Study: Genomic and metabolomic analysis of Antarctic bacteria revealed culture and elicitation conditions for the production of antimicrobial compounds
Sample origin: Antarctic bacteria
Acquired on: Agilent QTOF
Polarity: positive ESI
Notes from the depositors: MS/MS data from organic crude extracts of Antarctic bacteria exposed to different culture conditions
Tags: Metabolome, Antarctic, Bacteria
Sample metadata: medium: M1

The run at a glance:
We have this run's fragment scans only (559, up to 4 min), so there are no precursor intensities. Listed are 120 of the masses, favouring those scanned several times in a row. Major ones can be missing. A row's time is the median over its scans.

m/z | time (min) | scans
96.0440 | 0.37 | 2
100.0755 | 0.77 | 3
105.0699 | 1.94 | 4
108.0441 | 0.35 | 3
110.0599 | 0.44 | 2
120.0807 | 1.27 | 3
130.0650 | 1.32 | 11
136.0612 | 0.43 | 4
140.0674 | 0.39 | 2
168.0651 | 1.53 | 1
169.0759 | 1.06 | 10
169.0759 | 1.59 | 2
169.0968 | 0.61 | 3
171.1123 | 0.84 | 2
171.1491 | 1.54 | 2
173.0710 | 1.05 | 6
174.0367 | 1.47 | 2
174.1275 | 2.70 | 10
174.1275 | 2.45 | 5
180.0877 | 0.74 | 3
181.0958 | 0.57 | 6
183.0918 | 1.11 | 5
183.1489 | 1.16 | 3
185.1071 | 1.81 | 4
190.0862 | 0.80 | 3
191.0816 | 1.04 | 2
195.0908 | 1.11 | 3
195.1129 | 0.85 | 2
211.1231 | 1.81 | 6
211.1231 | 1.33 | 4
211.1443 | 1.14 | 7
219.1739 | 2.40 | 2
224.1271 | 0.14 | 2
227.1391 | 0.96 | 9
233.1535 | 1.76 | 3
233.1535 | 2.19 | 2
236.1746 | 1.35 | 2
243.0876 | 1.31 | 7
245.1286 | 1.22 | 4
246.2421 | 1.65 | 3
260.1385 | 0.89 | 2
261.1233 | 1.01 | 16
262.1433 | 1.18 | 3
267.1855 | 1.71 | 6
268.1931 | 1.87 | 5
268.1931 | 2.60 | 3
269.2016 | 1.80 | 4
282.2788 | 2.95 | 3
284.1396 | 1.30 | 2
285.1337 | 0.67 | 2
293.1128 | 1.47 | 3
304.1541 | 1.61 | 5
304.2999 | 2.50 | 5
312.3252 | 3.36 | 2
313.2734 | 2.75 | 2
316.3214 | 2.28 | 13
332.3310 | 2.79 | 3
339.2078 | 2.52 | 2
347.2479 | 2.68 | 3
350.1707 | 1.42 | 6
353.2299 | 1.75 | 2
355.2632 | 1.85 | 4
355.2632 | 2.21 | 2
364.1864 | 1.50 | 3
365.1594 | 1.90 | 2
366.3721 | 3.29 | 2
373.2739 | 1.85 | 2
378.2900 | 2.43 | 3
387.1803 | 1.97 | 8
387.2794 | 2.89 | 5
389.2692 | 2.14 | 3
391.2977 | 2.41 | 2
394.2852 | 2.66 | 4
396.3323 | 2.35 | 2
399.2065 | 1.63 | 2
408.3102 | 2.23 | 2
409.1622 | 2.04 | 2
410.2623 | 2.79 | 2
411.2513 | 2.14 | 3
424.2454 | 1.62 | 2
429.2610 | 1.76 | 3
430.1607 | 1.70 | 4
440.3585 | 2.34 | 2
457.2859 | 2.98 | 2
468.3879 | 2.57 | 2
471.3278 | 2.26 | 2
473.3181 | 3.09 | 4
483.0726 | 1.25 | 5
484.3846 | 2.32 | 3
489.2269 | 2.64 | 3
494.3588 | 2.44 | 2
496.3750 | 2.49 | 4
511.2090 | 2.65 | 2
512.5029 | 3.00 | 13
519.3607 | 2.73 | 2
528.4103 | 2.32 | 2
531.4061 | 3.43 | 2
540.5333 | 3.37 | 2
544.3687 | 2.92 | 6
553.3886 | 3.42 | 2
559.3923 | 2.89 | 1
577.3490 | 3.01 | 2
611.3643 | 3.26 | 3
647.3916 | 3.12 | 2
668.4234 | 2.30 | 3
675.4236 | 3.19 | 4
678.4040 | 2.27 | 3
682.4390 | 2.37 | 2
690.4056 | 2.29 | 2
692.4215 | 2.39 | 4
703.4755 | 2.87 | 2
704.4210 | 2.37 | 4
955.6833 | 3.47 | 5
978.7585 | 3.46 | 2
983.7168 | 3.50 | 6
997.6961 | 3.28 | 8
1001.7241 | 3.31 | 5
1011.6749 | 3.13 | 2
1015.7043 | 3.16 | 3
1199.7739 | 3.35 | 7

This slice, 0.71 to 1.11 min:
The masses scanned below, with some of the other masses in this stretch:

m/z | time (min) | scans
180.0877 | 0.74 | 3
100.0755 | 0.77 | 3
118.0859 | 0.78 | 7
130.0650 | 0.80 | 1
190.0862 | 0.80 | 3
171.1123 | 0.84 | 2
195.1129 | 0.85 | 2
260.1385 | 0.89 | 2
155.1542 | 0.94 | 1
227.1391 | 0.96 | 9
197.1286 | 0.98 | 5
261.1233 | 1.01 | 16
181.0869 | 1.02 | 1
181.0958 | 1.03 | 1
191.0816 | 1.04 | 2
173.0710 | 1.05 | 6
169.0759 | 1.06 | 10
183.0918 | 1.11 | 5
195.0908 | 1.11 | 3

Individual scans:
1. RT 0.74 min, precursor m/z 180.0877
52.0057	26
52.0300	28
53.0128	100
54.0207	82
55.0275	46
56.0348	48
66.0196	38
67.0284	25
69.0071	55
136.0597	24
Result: Likely formula C7H9N5O ([M+H]+, ion C7H10N5O+).
Chance of each structure: 0.12 7-Ethyl-guanine, CC[n+]1c[nH]c2nc(N)[nH]c(=O)c21 as [M+H]+; 0.10 CN(C)c1nc2nc[nH]c2c(=O)[nH]1 as [M+H]+; 0.03 N2-Ethyl-guanine, CCNc1nc2nc[nH]c2c(=O)[nH]1 as [M+H]+; 0.03 2-amino-9-ethyl-1,7-dihydropurin-9-ium-6-one, CC[n+]1c[nH]c2c(=O)[nH]c(N)nc21 as [M+H]+; 0.72 other
Peak assignments: 53.0128 = C2HN2+; 55.0275 = C2H3N2+; 67.0284 = C3H3N2+; 69.0071 = C2HN2O+; 136.0597 = C5H6N5+ (C2H4O lost)

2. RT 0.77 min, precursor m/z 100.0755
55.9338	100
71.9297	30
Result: Composition C5H10NO+; not identified further. Much of the strong signal is not assigned to this ion.

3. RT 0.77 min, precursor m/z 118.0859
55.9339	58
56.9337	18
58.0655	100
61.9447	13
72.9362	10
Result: Composition C5H12NO2+; not identified further.
Peak assignments: 58.0655 = C3H8N+ (C2H4O2 lost)

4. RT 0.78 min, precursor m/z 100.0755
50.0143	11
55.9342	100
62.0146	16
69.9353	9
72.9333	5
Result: Tentative composition C5H10NO+. Much of the strong signal is not assigned to this ion.

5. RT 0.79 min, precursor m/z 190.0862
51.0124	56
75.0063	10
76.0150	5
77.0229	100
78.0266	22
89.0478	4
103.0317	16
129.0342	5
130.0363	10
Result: Composition C11H12NO2+; not identified further. This scan alone may not settle the call. Much of the strong signal is not assigned to this ion.

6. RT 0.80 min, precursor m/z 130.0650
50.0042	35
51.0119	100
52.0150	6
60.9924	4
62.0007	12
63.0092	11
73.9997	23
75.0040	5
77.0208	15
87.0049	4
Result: Tentative composition C9H8N+. Much of the strong signal is not assigned to this ion.

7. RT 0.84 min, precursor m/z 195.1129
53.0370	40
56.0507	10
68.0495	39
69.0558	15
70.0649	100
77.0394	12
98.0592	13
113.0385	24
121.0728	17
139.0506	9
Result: Likely O=C1C2CCCN2C(=O)C2CCCN12 or a close isomer (C10H14N2O2, [M+H]+).
Peak assignments: 53.0370 = C4H5+; 56.0507 = C3H6N+; 68.0495 = C4H6N+; 70.0649 = C4H8N+; 77.0394 = C6H5+; 98.0592 = C5H8NO+ (C5H7NO lost); 113.0385 = C9H5+; 139.0506 = C6H7N2O2+ (C4H8 lost)

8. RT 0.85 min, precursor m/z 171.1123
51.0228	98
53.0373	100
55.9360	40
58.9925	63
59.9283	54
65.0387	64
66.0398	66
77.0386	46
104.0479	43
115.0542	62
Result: Tentative composition C8H15N2O2+. This scan alone may not settle the call. Much of the strong signal is not assigned to this ion.

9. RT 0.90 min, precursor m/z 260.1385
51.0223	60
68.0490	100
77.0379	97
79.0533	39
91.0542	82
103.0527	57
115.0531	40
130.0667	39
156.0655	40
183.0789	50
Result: Small ions: 91.0542 C7H7+. Commonly read as 91.0542 (benzyl or tropylium), though other structures fit. Candidate ion formulas, none certain: C12H23NO3P+ 0.10. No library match.

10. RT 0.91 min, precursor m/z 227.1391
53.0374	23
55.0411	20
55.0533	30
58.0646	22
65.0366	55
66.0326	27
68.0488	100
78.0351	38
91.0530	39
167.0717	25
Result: Likely formula C11H18N2O3 ([M+H]+, ion C11H19N2O3+). This scan alone may not settle the call.
Peak assignments: 53.0374 = C4H5+; 55.0533 = C4H7+; 58.0646 = C3H8N+; 66.0326 = C4H4N+; 68.0488 = C4H6N+; 78.0351 = C5H4N+; 91.0530 = C7H7+

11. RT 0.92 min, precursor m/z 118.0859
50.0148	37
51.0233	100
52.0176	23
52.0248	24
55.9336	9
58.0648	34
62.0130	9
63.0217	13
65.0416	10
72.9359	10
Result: Tentative composition C5H12NO2+.
Peak assignments: 51.0233 = C4H3+; 52.0176 = C3H2N+; 58.0648 = C3H8N+ (C2H4O2 lost)

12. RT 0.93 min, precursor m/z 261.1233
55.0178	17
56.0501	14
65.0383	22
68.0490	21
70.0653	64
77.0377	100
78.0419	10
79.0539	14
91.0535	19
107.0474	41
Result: Tentatively cyclo(tyrosyl-prolyl), O=C1NC(Cc2ccc(O)cc2)C(=O)N2CCCC12 or a related isomer (C14H16N2O3, [M+H]+). Class: Carboxylic acids and derivatives.
Peak assignments: 55.0178 = C3H3O+; 56.0501 = C3H6N+; 65.0383 = C5H5+; 68.0490 = C4H6N+; 70.0653 = C4H8N+; 77.0377 = C6H5+; 79.0539 = C6H7+; 91.0535 = C7H7+; 107.0474 = C7H7O+

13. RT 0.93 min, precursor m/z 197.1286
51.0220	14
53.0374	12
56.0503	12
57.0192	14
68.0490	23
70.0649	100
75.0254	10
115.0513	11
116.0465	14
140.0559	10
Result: Likely formula C10H16N2O2 ([M+H]+, ion C10H17N2O2+).
Peak assignments: 51.0220 = C4H3+; 53.0374 = C4H5+; 56.0503 = C3H6N+; 68.0490 = C4H6N+; 70.0649 = C4H8N+; 115.0513 = C4H7N2O2+ (C6H10 lost)

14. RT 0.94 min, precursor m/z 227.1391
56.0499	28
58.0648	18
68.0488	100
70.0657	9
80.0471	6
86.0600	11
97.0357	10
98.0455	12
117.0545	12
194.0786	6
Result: Likely formula C11H18N2O3 ([M+H]+, ion C11H19N2O3+).
Chance of each structure for C11H18N2O3 [M+H]+: 0.10 CC(C)CC1NC(=O)C2C(O)CCN2C1=O; 0.09 cyclo(L-Leu-L-4-Hyp), CC(C)CC1NC(=O)C2CC(O)CN2C1=O; 0.06 CCC(C)C1NC(=O)C2C(O)CCN2C1=O; 0.04 CCC(C)C1NC(=O)C2CC(O)CN2C1=O; 0.71 other
Peak assignments: 56.0499 = C3H6N+; 58.0648 = C3H8N+; 68.0488 = C4H6N+; 70.0657 = C4H8N+; 86.0600 = C4H8NO+; 117.0545 = C5H9O3+

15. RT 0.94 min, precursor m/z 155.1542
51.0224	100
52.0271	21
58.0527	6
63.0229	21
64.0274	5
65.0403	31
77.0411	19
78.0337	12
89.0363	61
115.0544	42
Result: Composition C9H19N2+; not identified further. This scan alone may not settle the call. Much of the strong signal is not assigned to this ion.

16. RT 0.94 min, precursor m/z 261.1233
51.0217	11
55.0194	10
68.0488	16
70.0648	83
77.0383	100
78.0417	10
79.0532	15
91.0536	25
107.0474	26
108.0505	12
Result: cyclo(tyrosyl-prolyl), O=C1NC(Cc2ccc(O)cc2)C(=O)N2CCCC12 or a close isomer (C14H16N2O3, [M+H]+).
Peak assignments: 51.0217 = C4H3+; 68.0488 = C4H6N+; 70.0648 = C4H8N+; 77.0383 = C6H5+; 79.0532 = C6H7+; 91.0536 = C7H7+; 107.0474 = C7H7O+

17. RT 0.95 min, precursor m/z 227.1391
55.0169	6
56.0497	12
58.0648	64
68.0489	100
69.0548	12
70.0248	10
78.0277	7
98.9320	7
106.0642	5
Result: Likely formula C11H18N2O3 ([M+H]+, ion C11H19N2O3+).
Chance of each structure for C11H18N2O3 [M+H]+: 0.10 CC(C)CC1NC(=O)C2C(O)CCN2C1=O; 0.09 cyclo(L-Leu-L-4-Hyp), CC(C)CC1NC(=O)C2CC(O)CN2C1=O; 0.06 CCC(C)C1NC(=O)C2C(O)CCN2C1=O; 0.04 CCC(C)C1NC(=O)C2CC(O)CN2C1=O; 0.71 other
Peak assignments: 55.0169 = C3H3O+; 56.0497 = C3H6N+; 58.0648 = C3H8N+; 68.0489 = C4H6N+; 106.0642 = C7H8N+

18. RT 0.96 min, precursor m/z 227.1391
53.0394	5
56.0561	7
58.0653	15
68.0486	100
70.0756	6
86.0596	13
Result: Tentatively cyclo(L-Leu-L-4-Hyp), CC(C)CC1NC(=O)C2CC(O)CN2C1=O or a related isomer (C11H18N2O3, [M+H]+).
Chance of each structure for C11H18N2O3 [M+H]+: 0.22 cyclo(L-Leu-L-4-Hyp), CC(C)CC1NC(=O)C2CC(O)CN2C1=O; 0.06 CC(C)CC1NC(=O)C2C(O)CCN2C1=O; 0.04 CCC(C)C1NC(=O)C2CC(O)CN2C1=O; 0.04 CCC(C)C1NC(=O)C2C(O)CCN2C1=O; 0.64 other
Peak assignments: 53.0394 = C4H5+; 58.0653 = C3H8N+; 68.0486 = C4H6N+; 86.0596 = C4H8NO+

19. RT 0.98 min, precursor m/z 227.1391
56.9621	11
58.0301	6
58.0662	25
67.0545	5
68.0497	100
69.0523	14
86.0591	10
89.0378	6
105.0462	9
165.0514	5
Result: Tentatively cyclo(L-Leu-L-4-Hyp), CC(C)CC1NC(=O)C2CC(O)CN2C1=O or a related isomer (C11H18N2O3, [M+H]+).
Chance of each structure for C11H18N2O3 [M+H]+: 0.22 cyclo(L-Leu-L-4-Hyp), CC(C)CC1NC(=O)C2CC(O)CN2C1=O; 0.06 CC(C)CC1NC(=O)C2C(O)CCN2C1=O; 0.04 CCC(C)C1NC(=O)C2CC(O)CN2C1=O; 0.04 CCC(C)C1NC(=O)C2C(O)CCN2C1=O; 0.64 other
Peak assignments: 58.0301 = C2H4NO+; 58.0662 = C3H8N+; 67.0545 = C5H7+; 68.0497 = C4H6N+; 86.0591 = C4H8NO+; 89.0378 = C7H5+

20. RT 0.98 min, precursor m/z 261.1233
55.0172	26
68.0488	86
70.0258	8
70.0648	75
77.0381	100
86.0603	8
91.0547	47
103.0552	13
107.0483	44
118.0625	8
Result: Tentatively cyclo(tyrosyl-prolyl), O=C1NC(Cc2ccc(O)cc2)C(=O)N2CCCC12 or a related isomer (C14H16N2O3, [M+H]+). Class: Carboxylic acids and derivatives.
Peak assignments: 55.0172 = C3H3O+; 68.0488 = C4H6N+; 70.0648 = C4H8N+; 77.0381 = C6H5+; 86.0603 = C4H8NO+; 91.0547 = C7H7+; 103.0552 = C8H7+; 107.0483 = C7H7O+

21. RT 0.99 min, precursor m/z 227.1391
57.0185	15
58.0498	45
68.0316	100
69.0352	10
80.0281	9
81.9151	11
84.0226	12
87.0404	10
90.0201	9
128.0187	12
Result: Composition C11H19N2O3+; not identified further. This scan alone may not settle the call. Much of the strong signal is not assigned to this ion.

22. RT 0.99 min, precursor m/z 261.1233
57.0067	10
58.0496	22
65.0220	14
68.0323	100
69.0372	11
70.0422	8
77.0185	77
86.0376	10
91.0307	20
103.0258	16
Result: Composition C14H17N2O3+; not identified further. This scan alone may not settle the call. Much of the strong signal is not assigned to this ion.

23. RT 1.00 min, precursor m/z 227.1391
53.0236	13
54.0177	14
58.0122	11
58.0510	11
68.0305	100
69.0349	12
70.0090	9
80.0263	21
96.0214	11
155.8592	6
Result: Tentative composition C11H19N2O3+. This scan alone may not settle the call. Much of the strong signal is not assigned to this ion.

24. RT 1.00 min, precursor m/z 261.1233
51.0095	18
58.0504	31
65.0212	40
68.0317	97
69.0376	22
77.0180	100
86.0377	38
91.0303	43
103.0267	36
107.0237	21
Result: Composition C14H17N2O3+; not identified further. This scan alone may not settle the call. Much of the strong signal is not assigned to this ion.

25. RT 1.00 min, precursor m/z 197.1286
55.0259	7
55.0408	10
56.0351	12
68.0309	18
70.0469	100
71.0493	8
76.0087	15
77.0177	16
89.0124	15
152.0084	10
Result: Tentative composition C10H17N2O2+. This scan alone may not settle the call. Much of the strong signal is not assigned to this ion.

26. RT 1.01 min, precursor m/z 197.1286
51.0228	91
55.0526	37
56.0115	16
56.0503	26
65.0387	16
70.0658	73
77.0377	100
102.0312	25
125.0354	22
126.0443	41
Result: Likely formula C10H16N2O2 ([M+H]+, ion C10H17N2O2+). This scan alone may not settle the call.
Peak assignments: 51.0228 = C4H3+; 55.0526 = C4H7+; 56.0115 = C2H2NO+; 56.0503 = C3H6N+; 65.0387 = C5H5+; 70.0658 = C4H8N+; 77.0377 = C6H5+; 125.0354 = C5H5N2O2+ (C5H12 lost)

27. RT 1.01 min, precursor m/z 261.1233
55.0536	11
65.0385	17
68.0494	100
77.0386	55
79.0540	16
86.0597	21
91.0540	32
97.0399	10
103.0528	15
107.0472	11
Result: Tentatively cyclo(tyrosyl-prolyl), O=C1NC(Cc2ccc(O)cc2)C(=O)N2CCCC12 or a related isomer (C14H16N2O3, [M+H]+).
Peak assignments: 55.0536 = C4H7+; 65.0385 = C5H5+; 68.0494 = C4H6N+; 77.0386 = C6H5+; 79.0540 = C6H7+; 86.0597 = C4H8NO+; 91.0540 = C7H7+; 97.0399 = C4H5N2O+; 103.0528 = C8H7+; 107.0472 = C7H7O+

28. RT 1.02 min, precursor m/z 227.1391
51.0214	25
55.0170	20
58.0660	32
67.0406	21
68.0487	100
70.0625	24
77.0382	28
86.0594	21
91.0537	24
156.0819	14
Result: Tentative composition C11H19N2O3+.
Peak assignments: 51.0214 = C4H3+; 55.0170 = C3H3O+; 58.0660 = C3H8N+; 68.0487 = C4H6N+; 77.0382 = C6H5+; 86.0594 = C4H8NO+; 91.0537 = C7H7+; 156.0819 = C11H10N+

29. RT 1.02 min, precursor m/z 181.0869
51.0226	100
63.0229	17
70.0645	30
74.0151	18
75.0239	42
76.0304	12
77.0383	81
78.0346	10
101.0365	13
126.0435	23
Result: Small ions: 63.0229 C5H3+. No formula scored well. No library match.

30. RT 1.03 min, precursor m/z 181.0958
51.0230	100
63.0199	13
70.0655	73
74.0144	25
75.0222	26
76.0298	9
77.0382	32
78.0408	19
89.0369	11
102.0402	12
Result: Tentative composition C9H13N2O2+. This scan alone may not settle the call.
Peak assignments: 51.0230 = C4H3+; 70.0655 = C4H8N+; 77.0382 = C6H5+; 89.0369 = C7H5+ (C2H8N2O2 lost)

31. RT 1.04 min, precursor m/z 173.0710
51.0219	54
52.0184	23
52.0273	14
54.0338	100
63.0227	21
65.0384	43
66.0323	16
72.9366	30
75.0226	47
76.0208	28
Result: Likely formula C10H8N2O ([M+H]+, ion C10H9N2O+).
Peak assignments: 51.0219 = C4H3+; 52.0184 = C3H2N+; 54.0338 = C3H4N+; 63.0227 = C5H3+; 65.0384 = C5H5+; 66.0323 = C4H4N+

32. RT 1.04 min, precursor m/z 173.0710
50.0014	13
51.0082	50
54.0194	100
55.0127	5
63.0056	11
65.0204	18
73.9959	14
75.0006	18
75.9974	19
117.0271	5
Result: Composition C10H9N2O+; not identified further. This scan alone may not settle the call. Much of the strong signal is not assigned to this ion.

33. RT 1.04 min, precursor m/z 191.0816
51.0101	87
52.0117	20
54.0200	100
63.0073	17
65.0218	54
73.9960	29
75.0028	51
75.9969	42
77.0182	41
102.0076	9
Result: Tentative composition C10H11N2O2+. Much of the strong signal is not assigned to this ion.

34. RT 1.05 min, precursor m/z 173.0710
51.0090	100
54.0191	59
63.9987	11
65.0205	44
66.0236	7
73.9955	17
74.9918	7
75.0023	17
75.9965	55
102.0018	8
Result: Composition C10H9N2O+; not identified further. This scan alone may not settle the call. Much of the strong signal is not assigned to this ion.

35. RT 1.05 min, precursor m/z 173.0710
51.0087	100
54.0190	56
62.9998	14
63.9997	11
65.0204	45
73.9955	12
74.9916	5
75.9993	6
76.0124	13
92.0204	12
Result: Composition C10H9N2O+; not identified further. This scan alone may not settle the call. Much of the strong signal is not assigned to this ion.

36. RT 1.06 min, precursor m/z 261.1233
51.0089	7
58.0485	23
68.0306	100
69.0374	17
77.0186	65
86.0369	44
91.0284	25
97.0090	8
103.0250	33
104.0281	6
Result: Tentative composition C14H17N2O3+. This scan alone may not settle the call. Much of the strong signal is not assigned to this ion.

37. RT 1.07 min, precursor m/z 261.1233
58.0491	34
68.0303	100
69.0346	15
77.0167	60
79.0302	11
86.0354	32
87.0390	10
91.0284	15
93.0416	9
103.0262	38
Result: Composition C14H17N2O3+; not identified further. This scan alone may not settle the call. Much of the strong signal is not assigned to this ion.

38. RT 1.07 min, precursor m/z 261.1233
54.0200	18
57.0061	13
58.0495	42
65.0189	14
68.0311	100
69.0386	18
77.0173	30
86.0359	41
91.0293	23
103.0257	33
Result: Tentative composition C14H17N2O3+. This scan alone may not settle the call. Much of the strong signal is not assigned to this ion.

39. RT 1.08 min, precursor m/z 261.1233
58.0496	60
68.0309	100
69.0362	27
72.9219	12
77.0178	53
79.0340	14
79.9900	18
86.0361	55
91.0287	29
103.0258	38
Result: Composition C14H17N2O3+; not identified further. This scan alone may not settle the call. Much of the strong signal is not assigned to this ion.

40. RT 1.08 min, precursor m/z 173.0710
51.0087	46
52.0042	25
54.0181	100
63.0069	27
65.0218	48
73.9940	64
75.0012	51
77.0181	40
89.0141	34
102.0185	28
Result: Composition C10H9N2O+; not identified further. This scan alone may not settle the call. Much of the strong signal is not assigned to this ion.

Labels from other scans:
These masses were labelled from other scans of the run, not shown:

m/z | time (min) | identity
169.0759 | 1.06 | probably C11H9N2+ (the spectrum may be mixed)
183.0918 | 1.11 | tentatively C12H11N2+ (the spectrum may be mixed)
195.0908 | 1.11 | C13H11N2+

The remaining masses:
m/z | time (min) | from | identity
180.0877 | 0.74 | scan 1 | probably C7H9N5O [M+H]+
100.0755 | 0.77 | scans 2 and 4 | probably C5H10NO+ (the spectrum may be mixed)
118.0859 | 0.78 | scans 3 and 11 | C5H12NO2+
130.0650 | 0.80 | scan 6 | tentatively C9H8N+ (the spectrum may be mixed)
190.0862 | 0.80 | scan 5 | probably C11H12NO2+ (the spectrum may be mixed)
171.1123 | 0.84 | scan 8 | tentatively C8H15N2O2+ (the spectrum may be mixed)
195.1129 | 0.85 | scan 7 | likely O=C1C2CCCN2C(=O)C2CCCN12 or an isomer, C10H14N2O2 [M+H]+
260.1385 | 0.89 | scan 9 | not assigned
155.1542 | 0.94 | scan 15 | probably C9H19N2+ (the spectrum may be mixed)
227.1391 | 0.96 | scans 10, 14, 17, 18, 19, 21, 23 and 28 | tentatively cyclo(L-Leu-L-4-Hyp) or an isomer, C11H18N2O3 [M+H]+
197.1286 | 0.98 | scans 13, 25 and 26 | probably C10H16N2O2 [M+H]+
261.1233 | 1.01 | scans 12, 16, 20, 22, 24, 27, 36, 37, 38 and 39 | cyclo(tyrosyl-prolyl) or an isomer, C14H16N2O3 [M+H]+
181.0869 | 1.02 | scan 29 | not assigned
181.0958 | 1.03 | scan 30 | tentatively C9H13N2O2+
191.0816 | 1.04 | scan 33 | tentatively C10H11N2O2+ (the spectrum may be mixed)
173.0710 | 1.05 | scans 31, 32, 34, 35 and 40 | probably C10H8N2O [M+H]+